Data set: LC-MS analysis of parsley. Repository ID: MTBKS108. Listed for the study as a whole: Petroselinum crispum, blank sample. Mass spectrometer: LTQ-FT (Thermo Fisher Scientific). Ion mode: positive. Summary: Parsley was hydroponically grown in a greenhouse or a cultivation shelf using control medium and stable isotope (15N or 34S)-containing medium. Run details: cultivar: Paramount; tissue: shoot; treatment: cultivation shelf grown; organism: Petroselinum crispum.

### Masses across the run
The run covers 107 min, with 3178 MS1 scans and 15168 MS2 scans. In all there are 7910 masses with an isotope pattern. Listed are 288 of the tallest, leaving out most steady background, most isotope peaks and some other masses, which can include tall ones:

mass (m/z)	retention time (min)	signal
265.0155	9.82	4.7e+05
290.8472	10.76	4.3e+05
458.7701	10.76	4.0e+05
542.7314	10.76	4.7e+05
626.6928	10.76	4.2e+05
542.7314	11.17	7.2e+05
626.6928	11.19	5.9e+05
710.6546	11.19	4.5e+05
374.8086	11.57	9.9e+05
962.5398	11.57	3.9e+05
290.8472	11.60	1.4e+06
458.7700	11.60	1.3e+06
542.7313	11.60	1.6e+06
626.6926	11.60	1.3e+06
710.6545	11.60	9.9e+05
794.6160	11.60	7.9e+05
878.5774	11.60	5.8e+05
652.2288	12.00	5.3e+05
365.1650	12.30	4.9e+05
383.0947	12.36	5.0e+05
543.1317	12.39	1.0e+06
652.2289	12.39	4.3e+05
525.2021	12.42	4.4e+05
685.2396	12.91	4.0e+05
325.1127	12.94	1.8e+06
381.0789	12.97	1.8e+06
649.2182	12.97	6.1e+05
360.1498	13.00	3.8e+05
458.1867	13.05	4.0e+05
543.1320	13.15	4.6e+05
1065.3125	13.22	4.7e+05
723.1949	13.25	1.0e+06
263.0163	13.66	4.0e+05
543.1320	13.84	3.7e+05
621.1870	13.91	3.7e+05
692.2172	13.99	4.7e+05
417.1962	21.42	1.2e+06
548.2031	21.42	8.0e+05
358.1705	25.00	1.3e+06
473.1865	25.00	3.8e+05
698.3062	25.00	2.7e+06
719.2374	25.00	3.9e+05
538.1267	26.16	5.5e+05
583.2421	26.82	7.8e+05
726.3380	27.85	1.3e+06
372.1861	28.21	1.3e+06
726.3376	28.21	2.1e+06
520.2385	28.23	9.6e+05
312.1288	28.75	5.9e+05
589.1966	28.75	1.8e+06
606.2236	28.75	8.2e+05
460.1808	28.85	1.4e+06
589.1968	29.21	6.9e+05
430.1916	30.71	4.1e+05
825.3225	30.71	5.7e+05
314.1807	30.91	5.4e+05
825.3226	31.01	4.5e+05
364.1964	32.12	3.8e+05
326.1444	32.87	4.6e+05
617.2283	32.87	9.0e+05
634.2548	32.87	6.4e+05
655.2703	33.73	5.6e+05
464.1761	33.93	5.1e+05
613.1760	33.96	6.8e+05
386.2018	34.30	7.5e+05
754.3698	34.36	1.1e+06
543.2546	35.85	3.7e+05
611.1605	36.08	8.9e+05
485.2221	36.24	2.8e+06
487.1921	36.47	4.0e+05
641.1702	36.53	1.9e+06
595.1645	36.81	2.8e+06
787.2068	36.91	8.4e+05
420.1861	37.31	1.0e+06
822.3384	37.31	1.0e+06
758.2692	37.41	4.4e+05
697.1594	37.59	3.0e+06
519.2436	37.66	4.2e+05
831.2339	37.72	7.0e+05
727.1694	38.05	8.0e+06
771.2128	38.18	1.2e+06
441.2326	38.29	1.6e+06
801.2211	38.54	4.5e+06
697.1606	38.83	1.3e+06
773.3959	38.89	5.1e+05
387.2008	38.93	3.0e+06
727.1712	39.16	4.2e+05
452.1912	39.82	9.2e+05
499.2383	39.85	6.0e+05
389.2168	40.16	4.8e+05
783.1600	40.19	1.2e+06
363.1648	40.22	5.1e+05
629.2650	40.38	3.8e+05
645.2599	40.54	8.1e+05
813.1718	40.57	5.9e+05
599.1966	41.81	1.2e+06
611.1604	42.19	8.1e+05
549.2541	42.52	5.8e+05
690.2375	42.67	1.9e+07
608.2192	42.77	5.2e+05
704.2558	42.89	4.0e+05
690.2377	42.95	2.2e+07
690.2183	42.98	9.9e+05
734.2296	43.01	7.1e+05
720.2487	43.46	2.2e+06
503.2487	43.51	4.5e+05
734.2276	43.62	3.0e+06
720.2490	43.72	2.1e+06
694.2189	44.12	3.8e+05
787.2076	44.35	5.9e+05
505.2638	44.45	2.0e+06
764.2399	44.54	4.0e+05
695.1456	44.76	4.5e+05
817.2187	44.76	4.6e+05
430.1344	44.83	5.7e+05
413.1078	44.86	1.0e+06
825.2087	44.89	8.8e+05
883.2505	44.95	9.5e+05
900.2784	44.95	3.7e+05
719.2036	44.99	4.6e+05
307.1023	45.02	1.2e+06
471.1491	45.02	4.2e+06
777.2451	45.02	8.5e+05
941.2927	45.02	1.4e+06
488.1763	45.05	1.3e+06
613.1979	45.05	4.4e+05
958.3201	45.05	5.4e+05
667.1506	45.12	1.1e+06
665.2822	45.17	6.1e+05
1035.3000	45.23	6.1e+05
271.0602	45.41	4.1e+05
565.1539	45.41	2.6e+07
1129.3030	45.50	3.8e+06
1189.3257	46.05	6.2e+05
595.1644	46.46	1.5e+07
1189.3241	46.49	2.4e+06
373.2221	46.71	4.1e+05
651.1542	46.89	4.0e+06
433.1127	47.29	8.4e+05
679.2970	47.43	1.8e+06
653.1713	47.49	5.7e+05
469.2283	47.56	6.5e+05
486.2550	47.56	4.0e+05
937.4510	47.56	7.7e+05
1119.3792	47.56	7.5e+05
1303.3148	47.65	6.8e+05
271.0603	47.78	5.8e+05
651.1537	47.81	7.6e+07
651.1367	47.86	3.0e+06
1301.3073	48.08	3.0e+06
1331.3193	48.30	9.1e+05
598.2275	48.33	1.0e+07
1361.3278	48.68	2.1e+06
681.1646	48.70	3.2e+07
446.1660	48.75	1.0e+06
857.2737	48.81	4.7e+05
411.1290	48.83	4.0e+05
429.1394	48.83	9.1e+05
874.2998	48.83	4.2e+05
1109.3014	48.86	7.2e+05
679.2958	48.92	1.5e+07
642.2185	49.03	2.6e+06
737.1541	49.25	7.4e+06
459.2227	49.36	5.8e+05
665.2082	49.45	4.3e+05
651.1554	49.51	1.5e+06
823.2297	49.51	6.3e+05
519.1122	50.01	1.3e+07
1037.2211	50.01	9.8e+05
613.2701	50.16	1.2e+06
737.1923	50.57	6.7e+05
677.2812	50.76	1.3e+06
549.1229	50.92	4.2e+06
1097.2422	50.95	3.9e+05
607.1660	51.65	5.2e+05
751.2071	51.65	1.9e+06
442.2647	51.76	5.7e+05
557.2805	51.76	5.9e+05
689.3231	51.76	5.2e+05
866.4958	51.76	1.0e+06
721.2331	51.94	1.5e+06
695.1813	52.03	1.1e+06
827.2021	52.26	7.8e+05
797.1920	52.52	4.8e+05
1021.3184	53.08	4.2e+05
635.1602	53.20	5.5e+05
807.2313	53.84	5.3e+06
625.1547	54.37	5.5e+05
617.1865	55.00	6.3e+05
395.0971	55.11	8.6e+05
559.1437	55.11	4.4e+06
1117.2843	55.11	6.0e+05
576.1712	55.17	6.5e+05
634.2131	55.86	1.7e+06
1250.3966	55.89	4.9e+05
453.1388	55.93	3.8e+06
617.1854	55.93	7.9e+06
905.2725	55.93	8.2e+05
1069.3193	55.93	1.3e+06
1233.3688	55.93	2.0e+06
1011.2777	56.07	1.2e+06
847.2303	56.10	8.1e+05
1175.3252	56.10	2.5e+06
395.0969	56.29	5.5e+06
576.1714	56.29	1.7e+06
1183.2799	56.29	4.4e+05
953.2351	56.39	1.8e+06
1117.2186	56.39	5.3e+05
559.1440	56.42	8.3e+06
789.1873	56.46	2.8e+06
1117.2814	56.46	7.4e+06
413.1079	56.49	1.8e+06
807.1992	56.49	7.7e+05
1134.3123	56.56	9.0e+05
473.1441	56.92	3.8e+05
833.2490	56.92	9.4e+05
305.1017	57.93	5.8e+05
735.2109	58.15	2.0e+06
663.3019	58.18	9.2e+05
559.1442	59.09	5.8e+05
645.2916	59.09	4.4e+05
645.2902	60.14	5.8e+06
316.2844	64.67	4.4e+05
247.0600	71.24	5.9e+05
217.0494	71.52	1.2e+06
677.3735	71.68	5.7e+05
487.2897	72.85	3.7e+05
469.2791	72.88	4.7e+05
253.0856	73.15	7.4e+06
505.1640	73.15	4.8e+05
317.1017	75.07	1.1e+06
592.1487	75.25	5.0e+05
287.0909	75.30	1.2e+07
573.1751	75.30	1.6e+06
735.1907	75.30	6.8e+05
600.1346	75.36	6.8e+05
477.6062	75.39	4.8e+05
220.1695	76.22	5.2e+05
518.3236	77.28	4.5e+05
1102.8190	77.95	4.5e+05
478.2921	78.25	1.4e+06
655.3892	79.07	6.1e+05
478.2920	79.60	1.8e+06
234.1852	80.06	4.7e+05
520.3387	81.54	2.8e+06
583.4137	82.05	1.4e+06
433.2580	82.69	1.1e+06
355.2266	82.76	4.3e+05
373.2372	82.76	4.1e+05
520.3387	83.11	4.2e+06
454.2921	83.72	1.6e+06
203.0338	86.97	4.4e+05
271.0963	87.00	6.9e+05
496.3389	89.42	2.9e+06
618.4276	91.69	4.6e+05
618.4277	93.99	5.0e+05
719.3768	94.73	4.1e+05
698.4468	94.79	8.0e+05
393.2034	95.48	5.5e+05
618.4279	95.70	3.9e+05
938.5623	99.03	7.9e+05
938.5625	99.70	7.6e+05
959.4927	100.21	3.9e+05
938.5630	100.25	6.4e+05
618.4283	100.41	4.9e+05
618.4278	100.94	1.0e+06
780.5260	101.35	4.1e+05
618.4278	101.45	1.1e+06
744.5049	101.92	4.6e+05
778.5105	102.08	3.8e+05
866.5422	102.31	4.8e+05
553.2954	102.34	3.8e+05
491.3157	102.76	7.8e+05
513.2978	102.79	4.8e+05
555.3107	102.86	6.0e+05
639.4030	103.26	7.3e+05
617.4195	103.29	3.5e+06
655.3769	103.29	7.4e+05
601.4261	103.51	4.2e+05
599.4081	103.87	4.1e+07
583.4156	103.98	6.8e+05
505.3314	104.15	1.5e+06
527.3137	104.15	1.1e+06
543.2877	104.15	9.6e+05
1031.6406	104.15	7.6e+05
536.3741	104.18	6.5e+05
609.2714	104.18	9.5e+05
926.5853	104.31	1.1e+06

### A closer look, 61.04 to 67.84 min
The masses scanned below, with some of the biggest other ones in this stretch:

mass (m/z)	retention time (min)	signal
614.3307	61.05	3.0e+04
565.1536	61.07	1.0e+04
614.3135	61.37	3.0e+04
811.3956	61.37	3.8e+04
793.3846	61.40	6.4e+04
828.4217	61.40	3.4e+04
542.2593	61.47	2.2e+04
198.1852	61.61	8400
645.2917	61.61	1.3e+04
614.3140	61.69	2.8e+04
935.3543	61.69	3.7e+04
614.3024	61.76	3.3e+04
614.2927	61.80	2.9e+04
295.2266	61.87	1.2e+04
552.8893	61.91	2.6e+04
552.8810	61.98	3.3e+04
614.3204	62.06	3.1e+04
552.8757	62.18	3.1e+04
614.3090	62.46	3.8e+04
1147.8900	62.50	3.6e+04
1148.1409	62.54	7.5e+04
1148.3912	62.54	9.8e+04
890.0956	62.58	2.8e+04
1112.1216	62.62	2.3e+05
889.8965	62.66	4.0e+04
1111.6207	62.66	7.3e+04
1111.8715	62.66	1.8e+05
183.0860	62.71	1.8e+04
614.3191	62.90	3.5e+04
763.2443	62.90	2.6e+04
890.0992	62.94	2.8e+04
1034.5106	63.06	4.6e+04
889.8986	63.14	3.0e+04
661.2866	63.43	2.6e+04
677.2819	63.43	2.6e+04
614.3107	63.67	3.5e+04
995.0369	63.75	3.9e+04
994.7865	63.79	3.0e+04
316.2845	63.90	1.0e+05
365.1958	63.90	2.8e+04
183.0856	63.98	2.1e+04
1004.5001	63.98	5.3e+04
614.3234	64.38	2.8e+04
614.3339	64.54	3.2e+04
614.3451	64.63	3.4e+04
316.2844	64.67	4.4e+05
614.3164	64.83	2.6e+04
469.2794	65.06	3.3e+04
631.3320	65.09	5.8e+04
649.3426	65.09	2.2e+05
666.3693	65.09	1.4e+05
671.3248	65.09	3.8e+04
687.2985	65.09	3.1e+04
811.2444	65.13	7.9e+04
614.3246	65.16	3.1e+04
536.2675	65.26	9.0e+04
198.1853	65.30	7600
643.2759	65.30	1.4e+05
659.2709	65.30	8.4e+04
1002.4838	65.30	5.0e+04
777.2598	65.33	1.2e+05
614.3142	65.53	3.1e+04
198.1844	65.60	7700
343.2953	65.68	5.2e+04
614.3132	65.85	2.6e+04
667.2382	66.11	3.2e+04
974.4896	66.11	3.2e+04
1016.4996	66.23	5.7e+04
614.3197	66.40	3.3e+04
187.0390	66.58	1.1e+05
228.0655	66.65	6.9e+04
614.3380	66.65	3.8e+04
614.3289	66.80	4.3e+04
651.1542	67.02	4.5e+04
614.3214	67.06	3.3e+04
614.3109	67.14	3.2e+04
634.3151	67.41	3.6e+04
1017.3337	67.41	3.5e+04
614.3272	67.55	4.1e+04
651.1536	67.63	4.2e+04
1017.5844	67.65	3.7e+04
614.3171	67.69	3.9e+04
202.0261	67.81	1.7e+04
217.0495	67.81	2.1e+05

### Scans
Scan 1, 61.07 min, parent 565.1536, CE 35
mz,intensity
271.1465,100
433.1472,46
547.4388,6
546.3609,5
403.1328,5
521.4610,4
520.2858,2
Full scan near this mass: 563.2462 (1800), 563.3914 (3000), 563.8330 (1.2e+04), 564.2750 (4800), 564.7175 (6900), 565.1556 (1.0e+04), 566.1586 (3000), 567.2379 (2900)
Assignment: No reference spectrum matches. Ranked ion formulas (unconfirmed): C30H31O7P2+, score 0.11.

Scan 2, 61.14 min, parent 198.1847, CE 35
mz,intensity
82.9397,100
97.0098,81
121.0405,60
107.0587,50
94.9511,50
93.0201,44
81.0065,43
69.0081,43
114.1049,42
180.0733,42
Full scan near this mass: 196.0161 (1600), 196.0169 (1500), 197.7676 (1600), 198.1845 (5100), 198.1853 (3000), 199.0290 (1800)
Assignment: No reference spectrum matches. No confident formula.

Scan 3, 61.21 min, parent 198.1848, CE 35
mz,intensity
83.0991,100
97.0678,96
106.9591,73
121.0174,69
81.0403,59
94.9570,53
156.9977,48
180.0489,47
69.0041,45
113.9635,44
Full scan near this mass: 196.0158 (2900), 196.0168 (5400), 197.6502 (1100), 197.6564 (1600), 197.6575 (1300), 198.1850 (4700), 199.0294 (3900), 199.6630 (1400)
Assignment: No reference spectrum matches. No confident formula.

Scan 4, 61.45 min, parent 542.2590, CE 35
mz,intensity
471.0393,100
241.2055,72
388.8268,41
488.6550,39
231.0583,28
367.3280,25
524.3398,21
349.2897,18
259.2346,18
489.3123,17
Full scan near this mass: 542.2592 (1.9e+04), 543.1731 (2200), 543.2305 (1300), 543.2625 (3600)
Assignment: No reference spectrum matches. No confident formula.

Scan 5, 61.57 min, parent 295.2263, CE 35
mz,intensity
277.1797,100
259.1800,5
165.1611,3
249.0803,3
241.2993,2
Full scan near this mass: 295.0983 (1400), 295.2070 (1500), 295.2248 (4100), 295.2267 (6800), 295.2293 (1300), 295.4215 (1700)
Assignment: Best ion formula, uncertain: C18H31O3+. This scan alone may not settle the call. Much of the strong signal is not assigned to this ion. The spectrum may be mixed.

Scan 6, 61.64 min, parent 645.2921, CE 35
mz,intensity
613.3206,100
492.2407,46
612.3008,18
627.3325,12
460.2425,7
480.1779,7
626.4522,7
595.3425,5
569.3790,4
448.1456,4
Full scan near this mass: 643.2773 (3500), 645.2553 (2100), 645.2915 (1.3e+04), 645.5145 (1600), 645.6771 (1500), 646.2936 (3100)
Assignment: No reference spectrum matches. Ranked ion formulas (unconfirmed): C25H50N4O11PS+, score 0.30.

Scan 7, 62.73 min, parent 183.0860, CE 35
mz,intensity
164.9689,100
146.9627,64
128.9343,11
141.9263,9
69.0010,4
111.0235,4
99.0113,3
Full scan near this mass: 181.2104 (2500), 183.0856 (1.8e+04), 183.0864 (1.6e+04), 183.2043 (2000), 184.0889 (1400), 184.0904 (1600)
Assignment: Best ion formula, uncertain: C6H15O6+. Much of the strong signal is not assigned to this ion. The spectrum may be mixed.

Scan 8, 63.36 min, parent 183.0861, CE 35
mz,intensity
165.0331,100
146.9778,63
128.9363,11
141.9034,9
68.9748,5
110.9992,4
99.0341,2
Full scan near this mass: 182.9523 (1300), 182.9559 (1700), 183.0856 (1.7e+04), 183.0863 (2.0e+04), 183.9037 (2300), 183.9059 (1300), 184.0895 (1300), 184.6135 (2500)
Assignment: Best ion formula, uncertain: C6H15O6+. Much of the strong signal is not assigned to this ion. The spectrum may be mixed.

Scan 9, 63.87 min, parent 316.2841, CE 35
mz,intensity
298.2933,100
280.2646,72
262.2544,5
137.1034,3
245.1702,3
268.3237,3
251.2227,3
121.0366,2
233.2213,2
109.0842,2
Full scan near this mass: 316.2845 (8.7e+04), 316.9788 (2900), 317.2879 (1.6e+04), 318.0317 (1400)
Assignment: Best ion formula, uncertain: C18H38NO3+. Much of the strong signal is not assigned to this ion.

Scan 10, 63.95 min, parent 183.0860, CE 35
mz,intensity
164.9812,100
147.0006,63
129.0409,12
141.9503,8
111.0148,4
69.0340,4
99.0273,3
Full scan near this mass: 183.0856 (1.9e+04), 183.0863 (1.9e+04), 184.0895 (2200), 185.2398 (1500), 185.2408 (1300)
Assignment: Best ion formula, uncertain: C6H15O6+. Much of the strong signal is not assigned to this ion. The spectrum may be mixed.

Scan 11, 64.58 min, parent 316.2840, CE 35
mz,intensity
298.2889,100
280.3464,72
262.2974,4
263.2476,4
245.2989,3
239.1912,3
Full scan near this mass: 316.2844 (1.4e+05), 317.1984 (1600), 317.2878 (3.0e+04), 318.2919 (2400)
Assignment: Best ion formula, uncertain: C18H38NO3+. This scan alone may not settle the call. Much of the strong signal is not assigned to this ion.

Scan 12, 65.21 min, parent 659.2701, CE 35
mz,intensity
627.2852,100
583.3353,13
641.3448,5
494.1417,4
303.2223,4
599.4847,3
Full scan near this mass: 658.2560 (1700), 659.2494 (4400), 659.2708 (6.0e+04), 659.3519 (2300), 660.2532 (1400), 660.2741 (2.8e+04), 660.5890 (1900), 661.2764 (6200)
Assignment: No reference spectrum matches. Ranked ion formulas (unconfirmed): C27H48O16P+, score 0.19.

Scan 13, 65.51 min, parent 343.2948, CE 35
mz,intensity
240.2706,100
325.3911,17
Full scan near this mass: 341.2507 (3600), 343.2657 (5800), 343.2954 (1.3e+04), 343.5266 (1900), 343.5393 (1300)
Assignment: Best ion formula, uncertain: C19H39N2O3+.

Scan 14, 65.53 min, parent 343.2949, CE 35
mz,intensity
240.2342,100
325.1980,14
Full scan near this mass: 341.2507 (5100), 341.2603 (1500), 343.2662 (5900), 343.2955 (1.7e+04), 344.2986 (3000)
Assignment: Best ion formula, uncertain: C19H39N2O3+.

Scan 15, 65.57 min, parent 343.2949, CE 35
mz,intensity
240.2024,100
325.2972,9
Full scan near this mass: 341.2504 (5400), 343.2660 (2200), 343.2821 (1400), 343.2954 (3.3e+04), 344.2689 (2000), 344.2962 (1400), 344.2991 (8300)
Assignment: Best ion formula, uncertain: C19H39N2O3+. This scan alone may not settle the call. Much of the strong signal is not assigned to this ion.

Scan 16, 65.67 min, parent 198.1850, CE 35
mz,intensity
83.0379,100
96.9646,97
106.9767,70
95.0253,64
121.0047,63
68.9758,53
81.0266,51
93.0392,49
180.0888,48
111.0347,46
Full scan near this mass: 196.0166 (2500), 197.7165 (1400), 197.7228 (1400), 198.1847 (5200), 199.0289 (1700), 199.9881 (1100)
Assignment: Best ion formula, uncertain: C12H24NO+. Much of the strong signal is not assigned to this ion.

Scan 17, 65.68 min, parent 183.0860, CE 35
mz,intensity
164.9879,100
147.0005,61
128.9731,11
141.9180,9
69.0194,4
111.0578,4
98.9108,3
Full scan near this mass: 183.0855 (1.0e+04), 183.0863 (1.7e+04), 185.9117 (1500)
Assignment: Best ion formula, uncertain: C6H15O6+. Much of the strong signal is not assigned to this ion.

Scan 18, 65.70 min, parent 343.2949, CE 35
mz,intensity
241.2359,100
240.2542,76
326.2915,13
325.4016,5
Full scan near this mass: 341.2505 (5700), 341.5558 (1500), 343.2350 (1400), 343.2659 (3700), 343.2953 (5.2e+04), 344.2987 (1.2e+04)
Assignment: Best ion formula, uncertain: C19H39N2O3+. This scan alone may not settle the call. Much of the strong signal is not assigned to this ion.

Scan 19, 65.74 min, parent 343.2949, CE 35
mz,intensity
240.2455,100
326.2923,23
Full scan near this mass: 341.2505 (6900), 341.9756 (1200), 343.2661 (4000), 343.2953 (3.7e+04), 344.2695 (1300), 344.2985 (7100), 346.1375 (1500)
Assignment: Best ion formula, uncertain: C19H39N2O3+.

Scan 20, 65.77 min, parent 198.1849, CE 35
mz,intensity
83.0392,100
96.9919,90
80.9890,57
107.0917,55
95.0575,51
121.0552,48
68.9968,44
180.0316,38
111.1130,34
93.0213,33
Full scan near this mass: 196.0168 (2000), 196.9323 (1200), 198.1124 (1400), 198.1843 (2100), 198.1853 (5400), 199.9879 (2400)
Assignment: Best ion formula, uncertain: C12H24NO+. Much of the strong signal is not assigned to this ion.

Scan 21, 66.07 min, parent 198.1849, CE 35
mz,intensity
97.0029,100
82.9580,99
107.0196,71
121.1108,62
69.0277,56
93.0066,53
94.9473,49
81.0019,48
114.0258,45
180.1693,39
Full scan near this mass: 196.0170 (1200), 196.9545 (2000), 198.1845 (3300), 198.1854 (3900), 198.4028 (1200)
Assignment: Best ion formula, uncertain: C12H24NO+. This scan alone may not settle the call. Much of the strong signal is not assigned to this ion. The spectrum may be mixed.

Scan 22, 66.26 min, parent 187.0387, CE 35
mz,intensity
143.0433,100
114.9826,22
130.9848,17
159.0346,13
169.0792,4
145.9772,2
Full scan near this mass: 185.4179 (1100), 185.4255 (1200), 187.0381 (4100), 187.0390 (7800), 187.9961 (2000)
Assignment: Reads as inorganic or metal-containing ion. This scan alone may not settle the call.

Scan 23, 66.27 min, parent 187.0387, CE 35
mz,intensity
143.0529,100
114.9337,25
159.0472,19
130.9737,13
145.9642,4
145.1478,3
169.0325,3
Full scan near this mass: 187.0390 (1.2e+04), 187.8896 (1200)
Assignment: Best ion formula, uncertain: C11H7O3+. Much of the strong signal is not assigned to this ion.

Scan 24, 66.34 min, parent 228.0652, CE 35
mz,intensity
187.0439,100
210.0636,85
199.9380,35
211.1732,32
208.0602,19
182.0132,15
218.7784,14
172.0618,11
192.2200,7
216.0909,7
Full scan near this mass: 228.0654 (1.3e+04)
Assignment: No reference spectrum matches. No confident formula. Mass differences fit HF to 208.0602.

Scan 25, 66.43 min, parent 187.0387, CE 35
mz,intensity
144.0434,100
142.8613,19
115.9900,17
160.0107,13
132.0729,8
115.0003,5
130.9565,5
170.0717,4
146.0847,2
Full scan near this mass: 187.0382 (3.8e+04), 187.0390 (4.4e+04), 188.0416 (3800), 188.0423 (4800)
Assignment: Reads as inorganic or metal-containing ion. This scan alone may not settle the call.

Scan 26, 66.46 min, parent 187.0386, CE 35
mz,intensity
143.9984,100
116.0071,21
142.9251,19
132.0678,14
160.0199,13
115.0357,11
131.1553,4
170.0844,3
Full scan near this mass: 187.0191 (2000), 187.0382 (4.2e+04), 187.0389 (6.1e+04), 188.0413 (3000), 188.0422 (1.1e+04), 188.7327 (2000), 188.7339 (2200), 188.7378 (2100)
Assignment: Reads as inorganic or metal-containing ion. This scan alone may not settle the call.

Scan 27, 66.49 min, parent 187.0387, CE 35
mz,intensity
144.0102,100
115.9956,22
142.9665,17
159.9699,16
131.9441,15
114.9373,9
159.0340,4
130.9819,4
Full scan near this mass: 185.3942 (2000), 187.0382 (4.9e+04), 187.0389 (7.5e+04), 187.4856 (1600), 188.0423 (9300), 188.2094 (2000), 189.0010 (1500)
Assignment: Reads as inorganic or metal-containing ion. This scan alone may not settle the call.

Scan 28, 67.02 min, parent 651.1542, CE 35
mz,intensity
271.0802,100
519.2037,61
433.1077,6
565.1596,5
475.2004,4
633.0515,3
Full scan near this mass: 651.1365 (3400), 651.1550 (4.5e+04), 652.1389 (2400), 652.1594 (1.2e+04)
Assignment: Ion formula C29H31O17+; adduct and structure open. This scan alone may not settle the call.
Peaks:
  271.0802 = C12H15O7+

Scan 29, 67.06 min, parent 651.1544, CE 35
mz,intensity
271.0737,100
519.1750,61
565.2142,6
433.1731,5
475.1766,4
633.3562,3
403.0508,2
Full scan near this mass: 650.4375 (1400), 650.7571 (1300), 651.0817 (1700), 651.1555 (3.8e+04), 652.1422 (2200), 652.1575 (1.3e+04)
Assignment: Ion formula C29H31O17+; adduct and structure open. This scan alone may not settle the call.

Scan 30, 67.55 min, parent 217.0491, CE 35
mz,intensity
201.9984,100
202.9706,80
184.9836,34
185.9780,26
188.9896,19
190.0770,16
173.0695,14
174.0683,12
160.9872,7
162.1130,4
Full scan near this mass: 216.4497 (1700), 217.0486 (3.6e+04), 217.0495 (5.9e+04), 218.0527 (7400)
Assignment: Ion formula C12H9O4+; adduct and structure open. This scan alone may not settle the call. Much of the strong signal is not assigned to this ion.

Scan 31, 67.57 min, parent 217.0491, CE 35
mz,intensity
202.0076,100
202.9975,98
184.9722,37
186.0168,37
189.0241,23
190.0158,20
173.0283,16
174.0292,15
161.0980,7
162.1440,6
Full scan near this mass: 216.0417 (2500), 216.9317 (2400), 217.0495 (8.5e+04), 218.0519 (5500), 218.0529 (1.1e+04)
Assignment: Ion formula C12H9O4+; adduct and structure open. This scan alone may not settle the call. Much of the strong signal is not assigned to this ion.

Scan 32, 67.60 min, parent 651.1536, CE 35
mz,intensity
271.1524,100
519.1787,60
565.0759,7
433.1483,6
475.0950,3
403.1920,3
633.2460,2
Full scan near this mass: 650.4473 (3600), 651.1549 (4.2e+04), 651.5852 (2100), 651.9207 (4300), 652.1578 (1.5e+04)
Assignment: Ion formula C29H31O17+; adduct and structure open. This scan alone may not settle the call.

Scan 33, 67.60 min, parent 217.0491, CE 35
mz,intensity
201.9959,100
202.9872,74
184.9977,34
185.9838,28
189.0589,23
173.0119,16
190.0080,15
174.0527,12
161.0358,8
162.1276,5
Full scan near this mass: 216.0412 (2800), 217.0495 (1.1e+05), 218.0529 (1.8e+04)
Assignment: Ion formula C12H9O4+; adduct and structure open. This scan alone may not settle the call. Much of the strong signal is not assigned to this ion.

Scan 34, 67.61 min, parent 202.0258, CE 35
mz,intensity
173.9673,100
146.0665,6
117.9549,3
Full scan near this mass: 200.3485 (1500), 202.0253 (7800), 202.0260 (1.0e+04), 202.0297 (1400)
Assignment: Reads as inorganic or metal-containing ion.

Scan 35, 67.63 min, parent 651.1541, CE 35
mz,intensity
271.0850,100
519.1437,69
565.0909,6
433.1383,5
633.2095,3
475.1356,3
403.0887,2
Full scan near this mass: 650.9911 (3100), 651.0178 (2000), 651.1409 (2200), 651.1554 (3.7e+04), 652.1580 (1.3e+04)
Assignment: Ion formula C29H31O17+; adduct and structure open. This scan alone may not settle the call. Much of the strong signal is not assigned to this ion.

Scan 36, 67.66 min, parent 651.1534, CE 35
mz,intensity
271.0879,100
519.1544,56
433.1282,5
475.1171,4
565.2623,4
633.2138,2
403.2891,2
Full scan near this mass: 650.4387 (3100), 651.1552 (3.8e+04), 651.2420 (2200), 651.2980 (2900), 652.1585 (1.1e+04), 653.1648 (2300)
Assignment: Ion formula C29H31O17+; adduct and structure open. This scan alone may not settle the call. Much of the strong signal is not assigned to this ion.

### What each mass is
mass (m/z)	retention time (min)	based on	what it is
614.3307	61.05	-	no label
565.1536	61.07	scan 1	no label
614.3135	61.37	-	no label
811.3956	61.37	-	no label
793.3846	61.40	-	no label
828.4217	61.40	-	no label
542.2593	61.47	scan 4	no label
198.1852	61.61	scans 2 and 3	no label
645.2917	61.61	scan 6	no label
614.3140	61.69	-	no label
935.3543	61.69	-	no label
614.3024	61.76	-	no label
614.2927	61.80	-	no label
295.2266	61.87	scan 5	tentatively C18H31O3+ (the spectrum may be mixed)
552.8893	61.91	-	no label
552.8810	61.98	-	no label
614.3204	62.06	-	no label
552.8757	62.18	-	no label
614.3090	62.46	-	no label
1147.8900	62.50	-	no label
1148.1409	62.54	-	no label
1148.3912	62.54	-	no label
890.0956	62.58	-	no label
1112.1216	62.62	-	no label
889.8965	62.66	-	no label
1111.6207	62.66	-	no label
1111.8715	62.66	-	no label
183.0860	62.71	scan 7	tentatively C6H15O6+ (the spectrum may be mixed)
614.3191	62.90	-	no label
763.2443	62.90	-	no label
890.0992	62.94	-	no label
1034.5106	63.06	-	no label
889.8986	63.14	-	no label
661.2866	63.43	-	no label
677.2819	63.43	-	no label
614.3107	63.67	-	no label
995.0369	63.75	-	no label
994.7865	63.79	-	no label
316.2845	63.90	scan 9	tentatively C18H38NO3+ (the spectrum may be mixed)
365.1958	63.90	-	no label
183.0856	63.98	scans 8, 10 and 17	tentatively C6H15O6+ (the spectrum may be mixed)
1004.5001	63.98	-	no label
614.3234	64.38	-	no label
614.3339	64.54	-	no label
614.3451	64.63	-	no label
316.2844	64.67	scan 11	tentatively C18H38NO3+ (the spectrum may be mixed)
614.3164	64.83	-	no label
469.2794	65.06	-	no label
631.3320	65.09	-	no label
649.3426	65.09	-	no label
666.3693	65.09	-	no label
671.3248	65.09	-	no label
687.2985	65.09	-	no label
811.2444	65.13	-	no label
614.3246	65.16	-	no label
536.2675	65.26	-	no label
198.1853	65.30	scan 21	tentatively C12H24NO+ (the spectrum may be mixed)
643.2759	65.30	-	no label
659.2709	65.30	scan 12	no label
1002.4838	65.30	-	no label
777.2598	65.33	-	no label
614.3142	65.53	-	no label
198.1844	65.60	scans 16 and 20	tentatively C12H24NO+ (the spectrum may be mixed)
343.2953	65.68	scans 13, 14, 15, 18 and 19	tentatively C19H39N2O3+
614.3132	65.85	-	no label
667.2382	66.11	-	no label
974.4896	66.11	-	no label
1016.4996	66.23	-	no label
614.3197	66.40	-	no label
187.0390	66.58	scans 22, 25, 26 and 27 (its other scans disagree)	probably an inorganic or metal-containing ion
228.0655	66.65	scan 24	no label
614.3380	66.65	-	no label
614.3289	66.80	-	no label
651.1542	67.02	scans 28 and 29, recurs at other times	probably C29H31O17+ (perhaps background, or a peak's tail)
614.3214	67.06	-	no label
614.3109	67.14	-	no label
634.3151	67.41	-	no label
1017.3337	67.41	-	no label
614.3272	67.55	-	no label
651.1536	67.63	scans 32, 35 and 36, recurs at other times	probably C29H31O17+ (perhaps background, or a peak's tail)
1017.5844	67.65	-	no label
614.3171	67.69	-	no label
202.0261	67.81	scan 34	probably an inorganic or metal-containing ion
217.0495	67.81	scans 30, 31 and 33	probably C12H9O4+ (the spectrum may be mixed)